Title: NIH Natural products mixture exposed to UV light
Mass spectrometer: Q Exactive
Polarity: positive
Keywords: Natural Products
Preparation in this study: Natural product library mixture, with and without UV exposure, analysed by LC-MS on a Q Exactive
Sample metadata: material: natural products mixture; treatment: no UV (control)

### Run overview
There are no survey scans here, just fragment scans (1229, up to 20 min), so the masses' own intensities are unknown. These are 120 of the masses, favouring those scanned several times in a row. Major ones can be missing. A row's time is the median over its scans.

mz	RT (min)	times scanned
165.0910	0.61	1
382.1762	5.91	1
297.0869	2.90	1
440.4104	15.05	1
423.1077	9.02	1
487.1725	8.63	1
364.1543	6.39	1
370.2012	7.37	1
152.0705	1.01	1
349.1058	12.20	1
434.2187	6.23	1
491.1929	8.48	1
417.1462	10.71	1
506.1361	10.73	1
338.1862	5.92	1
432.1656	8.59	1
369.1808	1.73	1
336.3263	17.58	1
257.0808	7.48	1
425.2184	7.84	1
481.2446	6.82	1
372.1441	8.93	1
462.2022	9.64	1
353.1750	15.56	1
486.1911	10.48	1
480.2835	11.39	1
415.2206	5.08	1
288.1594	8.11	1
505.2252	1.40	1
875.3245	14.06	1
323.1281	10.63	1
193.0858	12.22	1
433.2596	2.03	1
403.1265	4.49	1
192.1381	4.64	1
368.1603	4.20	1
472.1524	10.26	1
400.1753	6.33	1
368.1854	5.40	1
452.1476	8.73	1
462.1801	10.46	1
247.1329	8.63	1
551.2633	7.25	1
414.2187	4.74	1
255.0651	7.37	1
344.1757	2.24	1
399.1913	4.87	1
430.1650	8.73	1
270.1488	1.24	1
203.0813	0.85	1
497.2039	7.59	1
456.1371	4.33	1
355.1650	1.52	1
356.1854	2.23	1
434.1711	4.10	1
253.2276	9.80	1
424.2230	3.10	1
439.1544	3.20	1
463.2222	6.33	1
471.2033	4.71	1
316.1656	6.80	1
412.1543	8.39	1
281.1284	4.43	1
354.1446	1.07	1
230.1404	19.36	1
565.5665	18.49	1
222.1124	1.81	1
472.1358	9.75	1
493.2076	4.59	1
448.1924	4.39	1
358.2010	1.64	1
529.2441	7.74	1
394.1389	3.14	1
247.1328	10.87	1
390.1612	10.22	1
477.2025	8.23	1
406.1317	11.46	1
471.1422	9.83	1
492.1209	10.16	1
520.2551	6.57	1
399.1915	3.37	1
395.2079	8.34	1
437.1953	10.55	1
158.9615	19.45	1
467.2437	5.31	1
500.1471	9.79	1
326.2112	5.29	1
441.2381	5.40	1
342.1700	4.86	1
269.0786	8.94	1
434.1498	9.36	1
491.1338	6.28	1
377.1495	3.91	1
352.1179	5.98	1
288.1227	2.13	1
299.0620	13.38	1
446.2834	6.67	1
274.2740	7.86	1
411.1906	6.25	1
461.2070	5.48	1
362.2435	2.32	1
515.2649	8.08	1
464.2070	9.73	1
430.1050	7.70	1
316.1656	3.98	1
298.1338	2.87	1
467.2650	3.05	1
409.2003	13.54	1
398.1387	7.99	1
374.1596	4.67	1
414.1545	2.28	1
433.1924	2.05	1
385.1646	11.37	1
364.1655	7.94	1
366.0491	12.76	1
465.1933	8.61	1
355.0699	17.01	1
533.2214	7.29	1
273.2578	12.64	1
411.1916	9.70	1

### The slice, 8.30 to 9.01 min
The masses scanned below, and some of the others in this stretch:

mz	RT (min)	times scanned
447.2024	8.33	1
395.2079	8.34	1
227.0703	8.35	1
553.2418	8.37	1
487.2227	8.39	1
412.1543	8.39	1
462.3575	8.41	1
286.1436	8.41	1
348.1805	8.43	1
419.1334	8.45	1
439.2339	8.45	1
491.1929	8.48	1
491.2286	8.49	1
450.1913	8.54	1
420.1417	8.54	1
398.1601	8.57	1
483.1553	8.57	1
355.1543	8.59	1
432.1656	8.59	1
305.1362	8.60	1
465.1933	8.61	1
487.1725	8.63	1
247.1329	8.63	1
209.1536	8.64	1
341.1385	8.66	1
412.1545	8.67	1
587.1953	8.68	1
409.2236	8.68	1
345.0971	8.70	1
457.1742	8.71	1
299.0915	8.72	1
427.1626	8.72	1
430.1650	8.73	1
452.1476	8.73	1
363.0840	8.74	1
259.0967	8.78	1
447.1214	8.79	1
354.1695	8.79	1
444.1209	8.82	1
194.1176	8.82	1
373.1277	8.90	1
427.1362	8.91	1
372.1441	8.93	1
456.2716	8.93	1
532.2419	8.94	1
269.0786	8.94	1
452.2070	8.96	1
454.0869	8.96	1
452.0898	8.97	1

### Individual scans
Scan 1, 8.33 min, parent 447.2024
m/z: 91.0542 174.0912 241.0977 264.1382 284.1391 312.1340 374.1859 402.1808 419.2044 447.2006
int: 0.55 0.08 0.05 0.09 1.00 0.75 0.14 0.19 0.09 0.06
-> COc1ccc2[nH]c3c(c2c1)CCN1C(=O)N(C(C)C(=O)NCc2ccccc2)C(=O)C31C or a close isomer (C25H26N4O4, [M+H]+). Likely class: Carboxylic acids and derivatives.
Assigned peaks:
  91.0542 = C7H7+
  174.0912 = C11H12NO+
  241.0977 = C14H13N2O2+
  264.1382 = C18H18NO+ (C7H9N3O3 lost)
  284.1391 = C16H18N3O2+ (C9H9NO2 lost)
  312.1340 = C17H18N3O3+ (C8H9NO lost)
  374.1859 = C23H24N3O2+ (C2H3NO2 lost)
  402.1808 = C24H24N3O3+ (CH3NO lost)
  447.2006 = C25H27N4O4+ (precursor)

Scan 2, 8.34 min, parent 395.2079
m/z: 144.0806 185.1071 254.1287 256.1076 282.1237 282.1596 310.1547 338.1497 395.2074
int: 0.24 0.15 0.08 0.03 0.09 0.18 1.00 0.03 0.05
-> C22H26N4O3, [M+H]+: CC(C)C(C(=O)NC1CC1)N1C(=O)N2CCc3c([nH]c4ccccc34)C2(C)C1=O or an isomer (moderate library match). (Organic acids and derivatives / Carboxylic acids and derivatives).
Assigned peaks:
  144.0806 = C10H10N+
  185.1071 = C12H13N2+
  256.1076 = C14H14N3O2+ (C8H13NO lost)
  282.1596 = C17H20N3O+ (C5H7NO2 lost)
  310.1547 = C18H20N3O2+ (C4H7NO lost)
  395.2074 = C22H27N4O3+ (precursor)

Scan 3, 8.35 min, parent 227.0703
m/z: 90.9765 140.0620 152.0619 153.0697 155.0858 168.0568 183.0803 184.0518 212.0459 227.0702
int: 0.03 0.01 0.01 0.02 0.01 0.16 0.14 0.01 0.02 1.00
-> Ion formula C14H11O3+; adduct and structure open. Likely class: Coumarins and derivatives.
Assigned peaks:
  153.0697 = C12H9+ (C2H2O3 lost)
  155.0858 = C12H11+ (C2O3 lost)
  168.0568 = C12H8O+•
  183.0803 = C13H11O+ (CO2 lost)
  212.0459 = C13H8O3+•
  227.0702 = C14H11O3+ (precursor)

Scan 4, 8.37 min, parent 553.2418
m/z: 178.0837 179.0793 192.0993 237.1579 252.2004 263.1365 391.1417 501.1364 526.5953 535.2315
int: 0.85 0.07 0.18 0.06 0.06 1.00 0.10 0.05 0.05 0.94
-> Neutral losses: H2O to 535.2315. Candidate ion formulas, none certain: C30H34N4NaO5+, score 0.25.

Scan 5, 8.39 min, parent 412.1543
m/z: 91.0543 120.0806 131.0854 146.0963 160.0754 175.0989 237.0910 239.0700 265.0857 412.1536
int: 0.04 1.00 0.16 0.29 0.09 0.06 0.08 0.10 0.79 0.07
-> [M+H-H2O]+ of C26H23NO5, probably CC(Oc1ccc2c(-c3ccccc3)cc(=O)oc2c1)C(=O)NCC(O)c1ccccc1. Likely class: Neoflavonoids.
Assigned peaks:
  120.0806 = C8H10N+
  131.0854 = C10H11+
  146.0963 = C10H12N+
  160.0754 = C10H10NO+
  237.0910 = C16H13O2+ (C10H9NO2 lost)
  239.0700 = C15H11O3+ (piece *Oc1ccc2c(-c3ccccc3)cc(=O)oc2c1)
  265.0857 = C17H13O3+ (piece *C(C)Oc1ccc2c(-c3ccccc3)cc(=O)oc2c1)
  412.1536 = C26H22NO4+ (precursor)
Candidates for C26H23NO5 [M+H-H2O]+, with the chance of each:
  CC(Oc1ccc2c(-c3ccccc3)cc(=O)oc2c1)C(=O)NCC(O)c1ccccc1: 0.79
  not listed: 0.21

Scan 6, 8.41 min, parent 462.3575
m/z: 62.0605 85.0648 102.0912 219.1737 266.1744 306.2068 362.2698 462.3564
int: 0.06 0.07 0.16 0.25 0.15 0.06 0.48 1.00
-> C28H48NO4+; most likely C28H47NO4 as [M+H]+. No structure assigned.
Assigned peaks:
  62.0605 = C2H8NO+
  85.0648 = C5H9O+
  102.0912 = C5H12NO+
  219.1737 = C15H23O+
  266.1744 = C15H24NO3+ (C13H24O lost)
  306.2068 = C18H28NO3+ (C10H20O lost)
  362.2698 = C22H36NO3+ (C6H12O lost)
  462.3564 = C28H48NO4+ (precursor)
Candidates for C28H47NO4 [M+H]+, with the chance of each:
  CC(C)(C)c1cc(CCC(=O)OCCN2C(C)(C)CC(O)CC2(C)C)cc(C(C)(C)C)c1O (in silico): 0.21
  CC(C)(C)c1cc(CCC(=O)OC2CC(C)(C)N(CCO)C(C)(C)C2)cc(C(C)(C)C)c1O: 0.04
  CCCCc1cc(CCC(=O)OCCN2C(C)(C)CC(O)CC2(C)C)cc(CCCC)c1O: 0.04
  not listed: 0.71

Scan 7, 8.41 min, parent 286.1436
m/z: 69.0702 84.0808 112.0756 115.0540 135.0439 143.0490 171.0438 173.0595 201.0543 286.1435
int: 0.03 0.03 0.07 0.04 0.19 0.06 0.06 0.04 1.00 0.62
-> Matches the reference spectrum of Piperine. Formula C17H19NO3, ion [M+H]+, structure O=C(C=CC=Cc1ccc2c(c1)OCO2)N1CCCCC1. Class: Alkaloids and derivatives.
Assigned peaks:
  69.0702 = C5H9+
  84.0808 = C5H10N+ tetrahydropyridinium (piperidine type)
  112.0756 = C6H10NO+ (piece *C(=O)N1CCCCC1)
  115.0540 = C9H7+ (C8H13NO3 lost)
  135.0439 = C8H7O2+ (C9H13NO lost)
  143.0490 = C10H7O+ (C7H13NO2 lost)
  171.0438 = C11H7O2+ (C6H13NO lost)
  173.0595 = C11H9O2+ (piece *C=CC=Cc1ccc2c(c1)OCO2)
  201.0543 = C12H9O3+ (piece *C(=O)C=CC=Cc1ccc2c(c1)OCO2)
  286.1435 = C17H20NO3+ (precursor)

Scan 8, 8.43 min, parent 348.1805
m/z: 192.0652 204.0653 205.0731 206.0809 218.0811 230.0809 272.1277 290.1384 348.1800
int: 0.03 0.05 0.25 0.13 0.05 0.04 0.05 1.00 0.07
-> [M+H]+ of C19H25NO5; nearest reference c1ccc(OCC2OC(C)(C)OC2(C)C)c2c1c(OC)cc(=O)n2C, or a close isomer. Class: Organoheterocyclic compounds > Quinolines and derivatives.
Assigned peaks:
  192.0652 = C10H10NO3+ (C9H16O2 lost)
  204.0653 = C11H10NO3+ (C8H16O2 lost)
  205.0731 = C11H11NO3+•
  206.0809 = C11H12NO3+ (C8H14O2 lost)
  218.0811 = C12H12NO3+ (C7H14O2 lost)
  230.0809 = C13H12NO3+ (C6H14O2 lost)
  272.1277 = C16H18NO3+ (C3H8O2 lost)
  290.1384 = C16H20NO4+ (C3H6O lost)
  348.1800 = C19H26NO5+ (precursor)

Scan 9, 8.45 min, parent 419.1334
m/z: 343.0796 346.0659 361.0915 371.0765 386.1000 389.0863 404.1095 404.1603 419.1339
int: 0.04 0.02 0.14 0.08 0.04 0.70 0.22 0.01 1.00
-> [M+H]+ of C21H22O9; a weak lead is 7-Hydroxy-3,3',4',5,6,8-hexamethoxyflavone, COc1ccc(-c2oc3c(OC)c(O)c(OC)c(OC)c3c(=O)c2OC)cc1OC or something close to it. Likely class: Flavonoids.
Assigned peaks:
  361.0915 = C18H17O8+ (C3H6O lost)
  371.0765 = C19H15O8+
  389.0863 = C19H17O9+ (C2H6 lost)
  404.1095 = C20H20O9+•
  419.1339 = C21H23O9+ (precursor)

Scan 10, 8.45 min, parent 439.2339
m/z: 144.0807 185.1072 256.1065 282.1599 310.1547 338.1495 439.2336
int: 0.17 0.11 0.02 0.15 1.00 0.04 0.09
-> C24H30N4O4, [M+H]+: C1(CNC(=O)C(C(C)C)N2C(=O)N3CCc4c([nH]c5ccccc45)C3(C)C2=O)CCCO1 or an isomer (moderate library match). Compound class: Carboxylic acids and derivatives.
Assigned peaks:
  144.0807 = C10H10N+
  185.1072 = C12H13N2+
  282.1599 = C17H20N3O+ (C7H11NO3 lost)
  310.1547 = C18H20N3O2+ (C6H11NO2 lost)
  439.2336 = C24H31N4O4+ (precursor)

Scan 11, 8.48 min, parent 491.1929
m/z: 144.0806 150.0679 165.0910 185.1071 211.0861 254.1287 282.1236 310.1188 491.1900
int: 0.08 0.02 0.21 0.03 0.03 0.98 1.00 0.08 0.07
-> Best ion formula, uncertain: C26H27N4O6+.
Assigned peaks:
  144.0806 = C10H10N+
  165.0910 = C10H13O2+
  254.1287 = C15H16N3O+
  282.1236 = C16H16N3O2+
  310.1188 = C17H16N3O3+ (C9H11NO3 lost)
  491.1900 = C26H27N4O6+ (precursor)

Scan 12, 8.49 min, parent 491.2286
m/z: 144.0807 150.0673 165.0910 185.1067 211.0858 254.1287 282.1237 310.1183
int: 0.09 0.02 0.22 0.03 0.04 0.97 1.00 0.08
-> C27H30N4O5, [M+H]+: c1cc(CCNC(=O)C(C)N2C(=O)N3CCc4c([nH]c5ccccc45)C3(C)C2=O)cc(OC)c1OC or an isomer (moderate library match). Compound class: Organic acids and derivatives > Carboxylic acids and derivatives.
Assigned peaks:
  144.0807 = C10H10N+
  165.0910 = C10H13O2+
  185.1067 = C12H13N2+
  211.0858 = C13H11N2O+
  254.1287 = C15H16N3O+
  282.1237 = C16H16N3O2+

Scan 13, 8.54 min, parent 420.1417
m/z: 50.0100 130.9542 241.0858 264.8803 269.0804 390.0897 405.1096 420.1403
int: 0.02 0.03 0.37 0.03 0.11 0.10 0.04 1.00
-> Best ion formula, uncertain: C22H23NNaO6+.
Assigned peaks:
  241.0858 = C15H13O3+ (C7H10NNaO3 lost)
  269.0804 = C16H13O4+ (C6H10NNaO2 lost)
  420.1403 = C22H23NNaO6+ (precursor)

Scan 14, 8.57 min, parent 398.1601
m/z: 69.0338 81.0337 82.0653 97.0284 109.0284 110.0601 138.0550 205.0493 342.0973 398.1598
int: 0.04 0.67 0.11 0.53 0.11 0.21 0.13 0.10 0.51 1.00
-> Best structure, with high confidence: Cc1cc(=O)oc2c3c(cc(OCC(=O)NCc4ccco4)c12)OC(C)(C)CC3 (C22H23NO6, [M+H]+). Likely class: Coumarins and derivatives.
Assigned peaks:
  69.0338 = C4H5O+ (piece *c1ccco1)
  81.0337 = C5H5O+ (piece *Cc1ccco1)
  82.0653 = C5H8N+
  97.0284 = C5H5O2+
  109.0284 = C6H5O2+
  110.0601 = C6H8NO+
  138.0550 = C7H8NO2+ (piece *CC(=O)NCc1ccco1)
  205.0493 = C11H9O4+ (C11H15NO2 lost)
  342.0973 = C18H16NO6+ (C4H8 lost)
  398.1598 = C22H24NO6+ (precursor)
Candidates for C22H23NO6 [M+H]+, with the chance of each:
  Cc1cc(=O)oc2c3c(cc(OCC(=O)NCc4ccco4)c12)OC(C)(C)CC3: 0.92
  not listed: 0.08

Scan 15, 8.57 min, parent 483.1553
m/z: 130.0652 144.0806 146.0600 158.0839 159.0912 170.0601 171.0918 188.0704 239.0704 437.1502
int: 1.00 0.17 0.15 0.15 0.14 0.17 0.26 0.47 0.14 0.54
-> [M+H]+ of C28H22N2O6; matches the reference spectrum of O=C(COc1ccc2c(-c3ccccc3)cc(=O)oc2c1)NC(Cc1c[nH]c2ccccc12)C(=O)O. (Phenylpropanoids and polyketides / Neoflavonoids).
Assigned peaks:
  130.0652 = C9H8N+ indolylmethyl (quinolinium)
  144.0806 = C10H10N+
  146.0600 = C9H8NO+
  158.0839 = C10H10N2+•
  159.0912 = C10H11N2+ tryptophan immonium
  170.0601 = C11H8NO+
  171.0918 = C11H11N2+
  188.0704 = C11H10NO2+ (piece *C(Cc1c[nH]c2ccccc12)C(=O)O)
  239.0704 = C15H11O3+ (piece *Oc1ccc2c(-c3ccccc3)cc(=O)oc2c1)
  437.1502 = C27H21N2O4+ (CH2O2 lost)

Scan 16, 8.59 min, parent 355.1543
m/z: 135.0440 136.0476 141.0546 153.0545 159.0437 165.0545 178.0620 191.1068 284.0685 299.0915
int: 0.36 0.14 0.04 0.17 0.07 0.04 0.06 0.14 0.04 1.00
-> Tentative: 1-Methoxyphaseollidin (C21H22O5, [M+H]+), C12Oc3c(ccc(O)c3CC=C(C)C)C1COc1cc(O)cc(OC)c12, or a close isomer. Compound class: Phenylpropanoids and polyketides > Isoflavonoids.
Assigned peaks:
  135.0440 = C8H7O2+
  141.0546 = C7H9O3+
  153.0545 = C8H9O3+
  159.0437 = C10H7O2+ (C11H16O3 lost)
  165.0545 = C9H9O3+ (C12H14O2 lost)
  191.1068 = C12H15O2+ (C9H8O3 lost)
  299.0915 = C17H15O5+ (C4H8 lost)

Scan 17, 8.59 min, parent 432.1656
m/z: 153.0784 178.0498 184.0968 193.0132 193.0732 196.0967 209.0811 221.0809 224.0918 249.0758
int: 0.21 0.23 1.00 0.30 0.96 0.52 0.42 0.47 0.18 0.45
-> [M+H]+ of C22H25NO8, probably COc1cc(NC(=O)COc2cc(O)c3c(c2)OC(C)(C)CC3=O)cc(OC)c1OC. Likely class: Benzopyrans.
Assigned peaks:
  153.0784 = C8H11NO2+•
  178.0498 = C9H8NO3+
  184.0968 = C9H14NO3+ (piece *Nc1cc(OC)c(OC)c(OC)c1)
  193.0132 = C9H5O5+
  193.0732 = C10H11NO3+•
  196.0967 = C10H14NO3+
  209.0811 = C11H13O4+ (piece *Oc1cc(O)c2c(c1)OC(C)(C)CC2=O)
  221.0809 = C12H13O4+ (piece *COc1cc(O)c2c(c1)OC(C)(C)CC2=O)
  224.0918 = C11H14NO4+ (piece *CC(=O)Nc1cc(OC)c(OC)c(OC)c1)
  249.0758 = C13H13O5+ (piece *C(=O)COc1cc(O)c2c(c1)OC(C)(C)CC2=O)
Candidates for C22H25NO8 [M+H]+, with the chance of each:
  COc1cc(NC(=O)COc2cc(O)c3c(c2)OC(C)(C)CC3=O)cc(OC)c1OC: 0.73
  not listed: 0.27

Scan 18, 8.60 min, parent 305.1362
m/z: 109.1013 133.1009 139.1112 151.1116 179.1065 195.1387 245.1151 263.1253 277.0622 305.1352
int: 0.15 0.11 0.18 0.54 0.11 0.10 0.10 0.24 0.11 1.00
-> Level 3: C15H22O5 | [M+Na]+ | artemisinin or isomer | C12CCC3(C)OOC14C(OC(=O)C(C)C4CCC2C)O3. Compound class: Lipids and lipid-like molecules > Prenol lipids.
Assigned peaks:
  109.1013 = C8H13+ (C7H9NaO5 lost)
  133.1009 = C10H13+ (C5H9NaO5 lost)
  139.1112 = C9H15O+ (C6H7NaO4 lost)
  151.1116 = C10H15O+ (C5H7NaO4 lost)
  179.1065 = C11H15O2+ (C4H7NaO3 lost)
  195.1387 = C12H19O2+ (C3H3NaO3 lost)
  245.1151 = C13H18NaO3+ (C2H4O2 lost)
  263.1253 = C13H20NaO4+ (C2H2O lost)
  305.1352 = C15H22NaO5+ (precursor)

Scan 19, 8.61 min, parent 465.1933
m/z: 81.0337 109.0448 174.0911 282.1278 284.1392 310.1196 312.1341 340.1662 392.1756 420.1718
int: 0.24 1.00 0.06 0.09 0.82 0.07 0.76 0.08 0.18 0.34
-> COc1ccc2[nH]c3c(c2c1)CCN1C(=O)N(C(C)C(=O)NCc2ccc(F)cc2)C(=O)C31C or a close isomer (C25H25FN4O4, [M+H]+). Likely class: Carboxylic acids and derivatives.
Assigned peaks:
  109.0448 = C7H6F+
  174.0911 = C11H12NO+
  284.1392 = C16H18N3O2+ (C9H8FNO2 lost)
  310.1196 = C14H17FN3O4+ (C11H9N lost)
  312.1341 = C17H18N3O3+ (C8H8FNO lost)
  392.1756 = C23H23FN3O2+ (C2H3NO2 lost)
  420.1718 = C24H23FN3O3+ (CH3NO lost)

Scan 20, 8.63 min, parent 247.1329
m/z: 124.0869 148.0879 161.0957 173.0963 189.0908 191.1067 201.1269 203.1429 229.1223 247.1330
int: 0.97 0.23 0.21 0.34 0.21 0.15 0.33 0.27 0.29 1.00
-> Tentatively artemisinin, CC1CCC2C(C)C(=O)OC3OC4(C)CCC1C32OO4 (C15H22O5, [M+H-2H2O]+).
Assigned peaks:
  148.0879 = C10H12O+•
  161.0957 = C11H13O+ (C4H6O2 lost)
  173.0963 = C12H13O+ (C3H6O2 lost)
  189.0908 = C12H13O2+ (C3H6O lost)
  191.1067 = C12H15O2+ (C3H4O lost)
  201.1269 = C14H17O+ (CH2O2 lost)
  203.1429 = C14H19O+ (CO2 lost)
  229.1223 = C15H17O2+ (H2O lost)
  247.1330 = C15H19O3+ (precursor)
Candidates for C15H22O5 [M+H-2H2O]+, with the chance of each:
  artemisinin, CC1CCC2C(C)C(=O)OC3OC4(C)CCC1C32OO4: 0.64
  not listed: 0.36

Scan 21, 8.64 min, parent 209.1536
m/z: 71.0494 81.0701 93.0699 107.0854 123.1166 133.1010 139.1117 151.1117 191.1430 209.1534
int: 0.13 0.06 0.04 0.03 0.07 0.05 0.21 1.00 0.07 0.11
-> Ion formula C13H21O2+; adduct and structure open.
Assigned peaks:
  71.0494 = C4H7O+ (C9H14O lost)
  81.0701 = C6H9+ (C7H12O2 lost)
  93.0699 = C7H9+ (C6H12O2 lost)
  123.1166 = C9H15+ (C4H6O2 lost)
  133.1010 = C10H13+ (C3H8O2 lost)
  139.1117 = C9H15O+ (C4H6O lost)
  151.1117 = C10H15O+ (C3H6O lost)
  191.1430 = C13H19O+ (H2O lost)
  209.1534 = C13H21O2+ (precursor)

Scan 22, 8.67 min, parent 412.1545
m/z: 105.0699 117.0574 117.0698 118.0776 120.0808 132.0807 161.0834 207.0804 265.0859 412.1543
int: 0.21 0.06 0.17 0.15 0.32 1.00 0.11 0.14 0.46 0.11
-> Ion formula C26H22NO4+; adduct and structure open. Likely class: Neoflavonoids.
Assigned peaks:
  105.0699 = C8H9+
  117.0698 = C9H9+
  118.0776 = C9H10+•
  120.0808 = C8H10N+
  132.0807 = C9H10N+
  161.0834 = C10H11NO+•
  207.0804 = C15H11O+
  265.0859 = C17H13O3+ (C9H9NO lost)
  412.1543 = C26H22NO4+ (precursor)

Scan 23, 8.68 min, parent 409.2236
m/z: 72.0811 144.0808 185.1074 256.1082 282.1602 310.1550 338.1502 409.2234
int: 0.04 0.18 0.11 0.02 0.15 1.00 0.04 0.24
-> CC(C)C(C(=O)N1CCCC1)N1C(=O)N2CCc3c([nH]c4ccccc34)C2(C)C1=O or a close isomer (C23H28N4O3, [M+H]+). Likely class: Carboxylic acids and derivatives.
Assigned peaks:
  72.0811 = C4H10N+
  144.0808 = C10H10N+
  185.1074 = C12H13N2+
  282.1602 = C17H20N3O+ (C6H9NO2 lost)
  310.1550 = C18H20N3O2+ (C5H9NO lost)
  409.2234 = C23H29N4O3+ (precursor)

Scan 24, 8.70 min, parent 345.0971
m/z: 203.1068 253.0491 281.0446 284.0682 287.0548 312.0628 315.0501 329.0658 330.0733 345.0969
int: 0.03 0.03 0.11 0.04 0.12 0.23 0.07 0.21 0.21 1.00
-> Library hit: santin; C18H16O7; [M+H]+; COc1ccc(-c2oc3cc(O)c(OC)c(O)c3c(=O)c2OC)cc1. Class: Phenylpropanoids and polyketides > Flavonoids.
Assigned peaks:
  253.0491 = C15H9O4+ (C3H8O3 lost)
  281.0446 = C16H9O5+
  284.0682 = C16H12O5+•
  287.0548 = C15H11O6+ (C3H6O lost)
  312.0628 = C17H12O6+•
  315.0501 = C16H11O7+ (C2H6 lost)
  329.0658 = C17H13O7+ (CH4 lost)
  330.0733 = C17H14O7+•
  345.0969 = C18H17O7+ (precursor)

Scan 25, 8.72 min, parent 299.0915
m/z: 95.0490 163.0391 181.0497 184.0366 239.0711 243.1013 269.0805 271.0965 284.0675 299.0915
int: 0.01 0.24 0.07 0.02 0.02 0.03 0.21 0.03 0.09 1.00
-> Ion formula C17H15O5+; adduct and structure open.
Assigned peaks:
  95.0490 = C6H7O+
  163.0391 = C9H7O3+ (C8H8O2 lost)
  181.0497 = C9H9O4+ (C8H6O lost)
  239.0711 = C15H11O3+ (C2H4O2 lost)
  243.1013 = C15H15O3+ (C2O2 lost)
  269.0805 = C16H13O4+ (CH2O lost)
  271.0965 = C16H15O4+ (CO lost)
  284.0675 = C16H12O5+•
  299.0915 = C17H15O5+ (precursor)

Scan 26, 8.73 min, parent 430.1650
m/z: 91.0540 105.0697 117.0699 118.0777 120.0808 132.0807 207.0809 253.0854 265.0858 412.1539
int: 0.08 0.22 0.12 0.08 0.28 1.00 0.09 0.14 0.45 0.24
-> Ion formula C26H24NO5+; adduct and structure open. Likely class: Neoflavonoids.
Assigned peaks:
  91.0540 = C7H7+
  105.0697 = C8H9+
  117.0699 = C9H9+
  120.0808 = C8H10N+
  132.0807 = C9H10N+
  207.0809 = C15H11O+
  253.0854 = C16H13O3+ (C10H11NO2 lost)
  265.0858 = C17H13O3+ (C9H11NO2 lost)
  412.1539 = C26H22NO4+ (H2O lost)

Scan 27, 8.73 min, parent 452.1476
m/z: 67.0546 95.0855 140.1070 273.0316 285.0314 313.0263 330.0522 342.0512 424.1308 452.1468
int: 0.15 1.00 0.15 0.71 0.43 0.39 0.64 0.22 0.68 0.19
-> Tentatively Cc1c(OCC(=O)NCC(O)c2ccccc2)ccc2c(-c3ccccc3)cc(=O)oc12 (C26H23NO5, [M+Na]+). Likely class: Neoflavonoids. This ion alone may not settle the call.
Assigned peaks:
  67.0546 = C5H7+
  95.0855 = C7H11+
  140.1070 = C8H14NO+
  452.1468 = C26H23NNaO5+ (precursor)

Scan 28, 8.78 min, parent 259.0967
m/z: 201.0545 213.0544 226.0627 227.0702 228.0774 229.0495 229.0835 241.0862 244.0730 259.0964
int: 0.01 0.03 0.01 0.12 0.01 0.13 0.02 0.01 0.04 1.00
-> [M+H]+, C15H14O4, COc1c2c(cc3oc(=O)ccc13)OC(C)(C)C=C2, Xanthoxyletin [level 2]. (Phenylpropanoids and polyketides / Coumarins and derivatives).
Assigned peaks:
  201.0545 = C12H9O3+ (C3H6O lost)
  213.0544 = C13H9O3+ (C2H6O lost)
  227.0702 = C14H11O3+ (CH4O lost)
  229.0495 = C13H9O4+ (C2H6 lost)
  241.0862 = C15H13O3+ (H2O lost)
  244.0730 = C14H12O4+•
  259.0964 = C15H15O4+ (precursor)

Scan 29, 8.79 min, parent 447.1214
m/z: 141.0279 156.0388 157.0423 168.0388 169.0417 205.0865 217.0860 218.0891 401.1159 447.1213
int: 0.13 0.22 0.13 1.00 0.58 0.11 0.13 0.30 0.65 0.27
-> Neutral losses: CH2O2 to 401.1159.

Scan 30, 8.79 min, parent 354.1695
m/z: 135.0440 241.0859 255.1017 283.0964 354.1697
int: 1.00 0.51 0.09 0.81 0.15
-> Ion formula C21H24NO4+; adduct and structure open.
Assigned peaks:
  135.0440 = C8H7O2+
  241.0859 = C15H13O3+ (C6H11NO lost)
  255.1017 = C16H15O3+ (C5H9NO lost)
  283.0964 = C17H15O4+ (C4H9N lost)
  354.1697 = C21H24NO4+ (precursor)

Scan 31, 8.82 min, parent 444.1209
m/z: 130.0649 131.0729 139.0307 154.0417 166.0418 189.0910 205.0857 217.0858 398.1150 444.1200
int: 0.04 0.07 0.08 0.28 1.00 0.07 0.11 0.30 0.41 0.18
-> Level 3: C23H22ClNO6 | [M+H]+ | CCCc1cc(=O)oc2cc(OCC(=O)NC(Cc3ccc(Cl)cc3)C(=O)O)ccc12 or isomer. Compound class: Organic acids and derivatives > Carboxylic acids and derivatives.
Assigned peaks:
  130.0649 = C9H8N+
  139.0307 = C8H8Cl+
  154.0417 = C8H9ClN+
  166.0418 = C9H9ClN+
  189.0910 = C12H13O2+
  205.0857 = C12H13O3+
  217.0858 = C13H13O3+
  398.1150 = C22H21ClNO4+ (CH2O2 lost)
  444.1200 = C23H23ClNO6+ (precursor)

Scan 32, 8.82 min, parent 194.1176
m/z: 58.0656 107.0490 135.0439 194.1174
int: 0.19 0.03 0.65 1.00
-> [M]+ of C11H16NO2; a weak lead is (4-carboxyphenyl)methyl-trimethylazanium, C[N+](C)(C)Cc1ccc(C(=O)O)cc1 or something close to it.
Assigned peaks:
  58.0656 = C3H8N+ (C8H8O2 lost)
  107.0490 = C7H7O+ (C4H9NO lost)
  135.0439 = C8H7O2+ (C3H9N lost)
  194.1174 = C11H16NO2+ (precursor)
Candidates for C11H16NO2 [M]+, with the chance of each:
  (4-carboxyphenyl)methyl-trimethylazanium, C[N+](C)(C)Cc1ccc(C(=O)O)cc1: 0.39
  (3-carboxyphenyl)methyl-trimethylazanium, C[N+](C)(C)Cc1cccc(C(=O)O)c1: 0.06
  not listed: 0.55

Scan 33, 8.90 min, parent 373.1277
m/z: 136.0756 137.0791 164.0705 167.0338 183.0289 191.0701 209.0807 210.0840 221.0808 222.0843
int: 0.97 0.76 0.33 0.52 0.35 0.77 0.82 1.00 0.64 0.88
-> Best ion formula, uncertain: C20H21O7+.
Assigned peaks:
  167.0338 = C8H7O4+
  183.0289 = C8H7O5+ (C12H14O2 lost)
  191.0701 = C11H11O3+ (C9H10O4 lost)
  209.0807 = C11H13O4+ (C9H8O3 lost)
  221.0808 = C12H13O4+ (C8H8O3 lost)

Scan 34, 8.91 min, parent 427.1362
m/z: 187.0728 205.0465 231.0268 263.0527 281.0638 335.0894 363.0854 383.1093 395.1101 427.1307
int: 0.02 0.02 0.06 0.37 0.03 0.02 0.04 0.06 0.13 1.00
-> Neutral losses: CH4O to 395.1101. Candidate ion formulas, none certain: C21H24NaO8+, score 0.40.

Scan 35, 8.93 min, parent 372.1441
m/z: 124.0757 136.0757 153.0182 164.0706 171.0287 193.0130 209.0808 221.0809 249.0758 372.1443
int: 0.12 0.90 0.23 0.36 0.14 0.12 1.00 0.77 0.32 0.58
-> Level 3: C20H21NO6 | [M+H]+ | COc1cccc(NC(=O)COc2cc(O)c3c(c2)OC(C)(C)CC3=O)c1 or isomer The isomer COc1ccc(NC(=O)COc2cc(O)c3c(c2)OC(C)(C)CC3=O)cc1 fits about as well. Class: Organoheterocyclic compounds / Benzopyrans.
Assigned peaks:
  124.0757 = C7H10NO+
  136.0757 = C8H10NO+
  153.0182 = C7H5O4+
  164.0706 = C9H10NO2+
  171.0287 = C7H7O5+
  193.0130 = C9H5O5+ (C11H17NO lost)
  209.0808 = C11H13O4+ (C9H9NO2 lost)
  221.0809 = C12H13O4+ (C8H9NO2 lost)
  249.0758 = C13H13O5+ (C7H9NO lost)
  372.1443 = C20H22NO6+ (precursor)

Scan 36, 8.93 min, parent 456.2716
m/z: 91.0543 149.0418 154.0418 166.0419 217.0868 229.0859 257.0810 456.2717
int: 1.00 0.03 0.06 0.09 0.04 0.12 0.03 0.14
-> By mass alone: 91.0543 C7H7+. Often a marker: 91.0543 (benzyl or tropylium); isomers are possible. Candidate ion formulas, none certain: C20H43NO8P+, score 0.48.

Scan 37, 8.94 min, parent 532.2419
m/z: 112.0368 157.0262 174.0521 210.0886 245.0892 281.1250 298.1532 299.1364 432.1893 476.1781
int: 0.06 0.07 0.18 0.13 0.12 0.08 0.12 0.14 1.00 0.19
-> [M+Na]+ of C28H35N3O6; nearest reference CC(NC(=O)C1(c2ccccc2)CCN(C(=O)OC(C)(C)C)CC1)C(=O)NC(C(=O)O)c1ccccc1, or a close isomer. Belongs to Organic acids and derivatives / Carboxylic acids and derivatives.
Assigned peaks:
  112.0368 = C3H7NNaO2+
  157.0262 = C8H6NaO2+
  174.0521 = C8H9NNaO2+
  210.0886 = C12H13NNaO+
  245.0892 = C11H14N2NaO3+
  281.1250 = C15H18N2NaO2+
  298.1532 = C15H21N3NaO2+
  299.1364 = C15H20N2NaO3+
  432.1893 = C23H27N3NaO4+ (C5H8O2 lost)
  476.1781 = C24H27N3NaO6+ (C4H8 lost)

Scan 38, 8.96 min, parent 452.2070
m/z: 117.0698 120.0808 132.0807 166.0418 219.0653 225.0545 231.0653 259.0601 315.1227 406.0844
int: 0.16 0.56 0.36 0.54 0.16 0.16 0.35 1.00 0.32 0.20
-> [M+H]+ of C26H29NO6, probably Cc1c(C)c2c(OCC(=O)NCC(O)c3ccccc3)cc3c(c2oc1=O)CCC(C)(C)O3. Likely class: Coumarins and derivatives.
Assigned peaks:
  117.0698 = C9H9+
  120.0808 = C8H10N+
  132.0807 = C9H10N+
  219.0653 = C12H11O4+
  225.0545 = C14H9O3+
  231.0653 = C13H11O4+
  259.0601 = C14H11O5+ (C12H19NO lost)
  315.1227 = C18H19O5+ (piece *C(=O)COc1cc2c(c3oc(=O)c(C)c(C)c13)CCC(C)(C)O2)
Candidates for C26H29NO6 [M+H]+, with the chance of each:
  Cc1c(C)c2c(OCC(=O)NCC(O)c3ccccc3)cc3c(c2oc1=O)CCC(C)(C)O3: 0.76
  not listed: 0.24

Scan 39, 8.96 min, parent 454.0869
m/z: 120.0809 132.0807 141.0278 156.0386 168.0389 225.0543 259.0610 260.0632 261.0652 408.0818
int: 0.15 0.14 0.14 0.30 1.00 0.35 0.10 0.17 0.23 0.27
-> Neutral losses: CH2O2 to 408.0818. By mass alone: 132.0807 C9H10N+, 120.0809 C8H10N+.

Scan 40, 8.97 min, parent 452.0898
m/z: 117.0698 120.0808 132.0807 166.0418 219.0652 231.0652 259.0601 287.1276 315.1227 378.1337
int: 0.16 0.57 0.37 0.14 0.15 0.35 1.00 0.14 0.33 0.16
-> By mass alone: 132.0807 C9H10N+, 120.0808 C8H10N+, 117.0698 C9H9+. Often a marker: 120.0808 (phenylalanine immonium); isomers are possible. Candidate ion formulas, none certain: C24H19ClNO6+, score 0.17.

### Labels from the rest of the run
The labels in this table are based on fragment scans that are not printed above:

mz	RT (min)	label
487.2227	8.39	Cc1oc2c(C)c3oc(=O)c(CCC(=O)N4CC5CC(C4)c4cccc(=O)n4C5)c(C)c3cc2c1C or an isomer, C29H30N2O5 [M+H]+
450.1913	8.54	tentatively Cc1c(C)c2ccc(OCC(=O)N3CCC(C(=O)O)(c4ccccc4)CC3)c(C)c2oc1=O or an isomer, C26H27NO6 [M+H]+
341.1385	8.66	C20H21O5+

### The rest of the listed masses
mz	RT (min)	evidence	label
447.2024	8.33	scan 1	COc1ccc2[nH]c3c(c2c1)CCN1C(=O)N(C(C)C(=O)NCc2ccccc2)C(=O)C31C or an isomer, C25H26N4O4 [M+H]+
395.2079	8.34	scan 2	tentatively CC(C)C(C(=O)NC1CC1)N1C(=O)N2CCc3c([nH]c4ccccc34)C2(C)C1=O or an isomer, C22H26N4O3 [M+H]+
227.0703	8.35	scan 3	C14H11O3+
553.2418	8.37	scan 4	no label
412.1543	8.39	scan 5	likely CC(Oc1ccc2c(-c3ccccc3)cc(=O)oc2c1)C(=O)NCC(O)c1ccccc1, C26H23NO5 [M+H-H2O]+
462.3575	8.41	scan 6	probably C28H47NO4 [M+H]+
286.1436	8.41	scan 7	putatively Piperine, C17H19NO3 [M+H]+
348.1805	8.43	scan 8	tentatively COc1cc(=O)n(C)c2c(OCC3OC(C)(C)OC3(C)C)cccc12 or an isomer, C19H25NO5 [M+H]+
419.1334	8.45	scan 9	tentatively 7-Hydroxy-3,3',4',5,6,8-hexamethoxyflavone or an isomer, C21H22O9 [M+H]+
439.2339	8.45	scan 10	tentatively CC(C)C(C(=O)NCC1CCCO1)N1C(=O)N2CCc3c([nH]c4ccccc34)C2(C)C1=O or an isomer, C24H30N4O4 [M+H]+
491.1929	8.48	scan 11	tentatively C26H27N4O6+
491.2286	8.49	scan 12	tentatively COc1ccc(CCNC(=O)C(C)N2C(=O)N3CCc4c([nH]c5ccccc45)C3(C)C2=O)cc1OC or an isomer, C27H30N4O5 [M+H]+
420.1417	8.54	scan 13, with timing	probably [M+Na]+ of the molecule that gives 398.1601 (C22H23NO6)
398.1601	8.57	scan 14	Cc1cc(=O)oc2c3c(cc(OCC(=O)NCc4ccco4)c12)OC(C)(C)CC3, C22H23NO6 [M+H]+
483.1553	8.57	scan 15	putatively O=C(COc1ccc2c(-c3ccccc3)cc(=O)oc2c1)NC(Cc1c[nH]c2ccccc12)C(=O)O, C28H22N2O6 [M+H]+
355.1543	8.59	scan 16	tentatively 1-Methoxyphaseollidin or an isomer, C21H22O5 [M+H]+
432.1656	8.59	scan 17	likely COc1cc(NC(=O)COc2cc(O)c3c(c2)OC(C)(C)CC3=O)cc(OC)c1OC, C22H25NO8 [M+H]+
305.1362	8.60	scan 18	tentatively artemisinin or an isomer, C15H22O5 [M+Na]+
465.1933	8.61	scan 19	COc1ccc2[nH]c3c(c2c1)CCN1C(=O)N(C(C)C(=O)NCc2ccc(F)cc2)C(=O)C31C or an isomer, C25H25FN4O4 [M+H]+
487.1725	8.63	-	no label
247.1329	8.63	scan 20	tentatively artemisinin, C15H22O5 [M+H-2H2O]+
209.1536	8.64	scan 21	C13H21O2+
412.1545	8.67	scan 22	C26H22NO4+
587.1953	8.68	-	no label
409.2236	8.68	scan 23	CC(C)C(C(=O)N1CCCC1)N1C(=O)N2CCc3c([nH]c4ccccc34)C2(C)C1=O or an isomer, C23H28N4O3 [M+H]+
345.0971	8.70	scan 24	putatively santin, C18H16O7 [M+H]+
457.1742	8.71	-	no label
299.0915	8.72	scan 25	C17H15O5+
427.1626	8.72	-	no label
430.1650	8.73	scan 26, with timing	probably [M+H]+ of the molecule that gives 452.1476 (C26H23NO5)
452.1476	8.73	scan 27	tentatively Cc1c(OCC(=O)NCC(O)c2ccccc2)ccc2c(-c3ccccc3)cc(=O)oc12, C26H23NO5 [M+Na]+
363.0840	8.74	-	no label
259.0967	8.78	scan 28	putatively Xanthoxyletin, C15H14O4 [M+H]+
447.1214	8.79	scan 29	no label
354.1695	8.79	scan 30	C21H24NO4+
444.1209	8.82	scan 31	tentatively CCCc1cc(=O)oc2cc(OCC(=O)NC(Cc3ccc(Cl)cc3)C(=O)O)ccc12 or an isomer, C23H22ClNO6 [M+H]+
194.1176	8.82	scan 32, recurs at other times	tentatively (4-carboxyphenyl)methyl-trimethylazanium or an isomer, C11H16NO2 [M]+, usually a lab contaminant (perhaps background, or a peak's tail)
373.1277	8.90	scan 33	tentatively C20H21O7+
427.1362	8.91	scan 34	no label
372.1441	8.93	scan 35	tentatively COc1cccc(NC(=O)COc2cc(O)c3c(c2)OC(C)(C)CC3=O)c1 or an isomer, C20H21NO6 [M+H]+
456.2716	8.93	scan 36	no label
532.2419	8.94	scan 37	tentatively CC(NC(=O)C1(c2ccccc2)CCN(C(=O)OC(C)(C)C)CC1)C(=O)NC(C(=O)O)c1ccccc1 or an isomer, C28H35N3O6 [M+Na]+
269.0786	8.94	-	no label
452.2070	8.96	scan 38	likely Cc1c(C)c2c(OCC(=O)NCC(O)c3ccccc3)cc3c(c2oc1=O)CCC(C)(C)O3, C26H29NO6 [M+H]+
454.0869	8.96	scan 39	no label
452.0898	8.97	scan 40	no label

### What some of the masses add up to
- At 8.57 min, 2 masses probably come from one molecule, Cc1cc(=O)oc2c3c(cc(OCC(=O)NCc4ccco4)c12)OC(C)(C)CC3 (C22H23NO6): 398.1601 [M+H]+ and 420.1417 [M+Na]+.
- At 8.73 min, 2 masses probably come from one molecule, tentatively Cc1c(OCC(=O)NCC(O)c2ccccc2)ccc2c(-c3ccccc3)cc(=O)oc12 (C26H23NO5): 452.1476 [M+Na]+ and 430.1650 [M+H]+.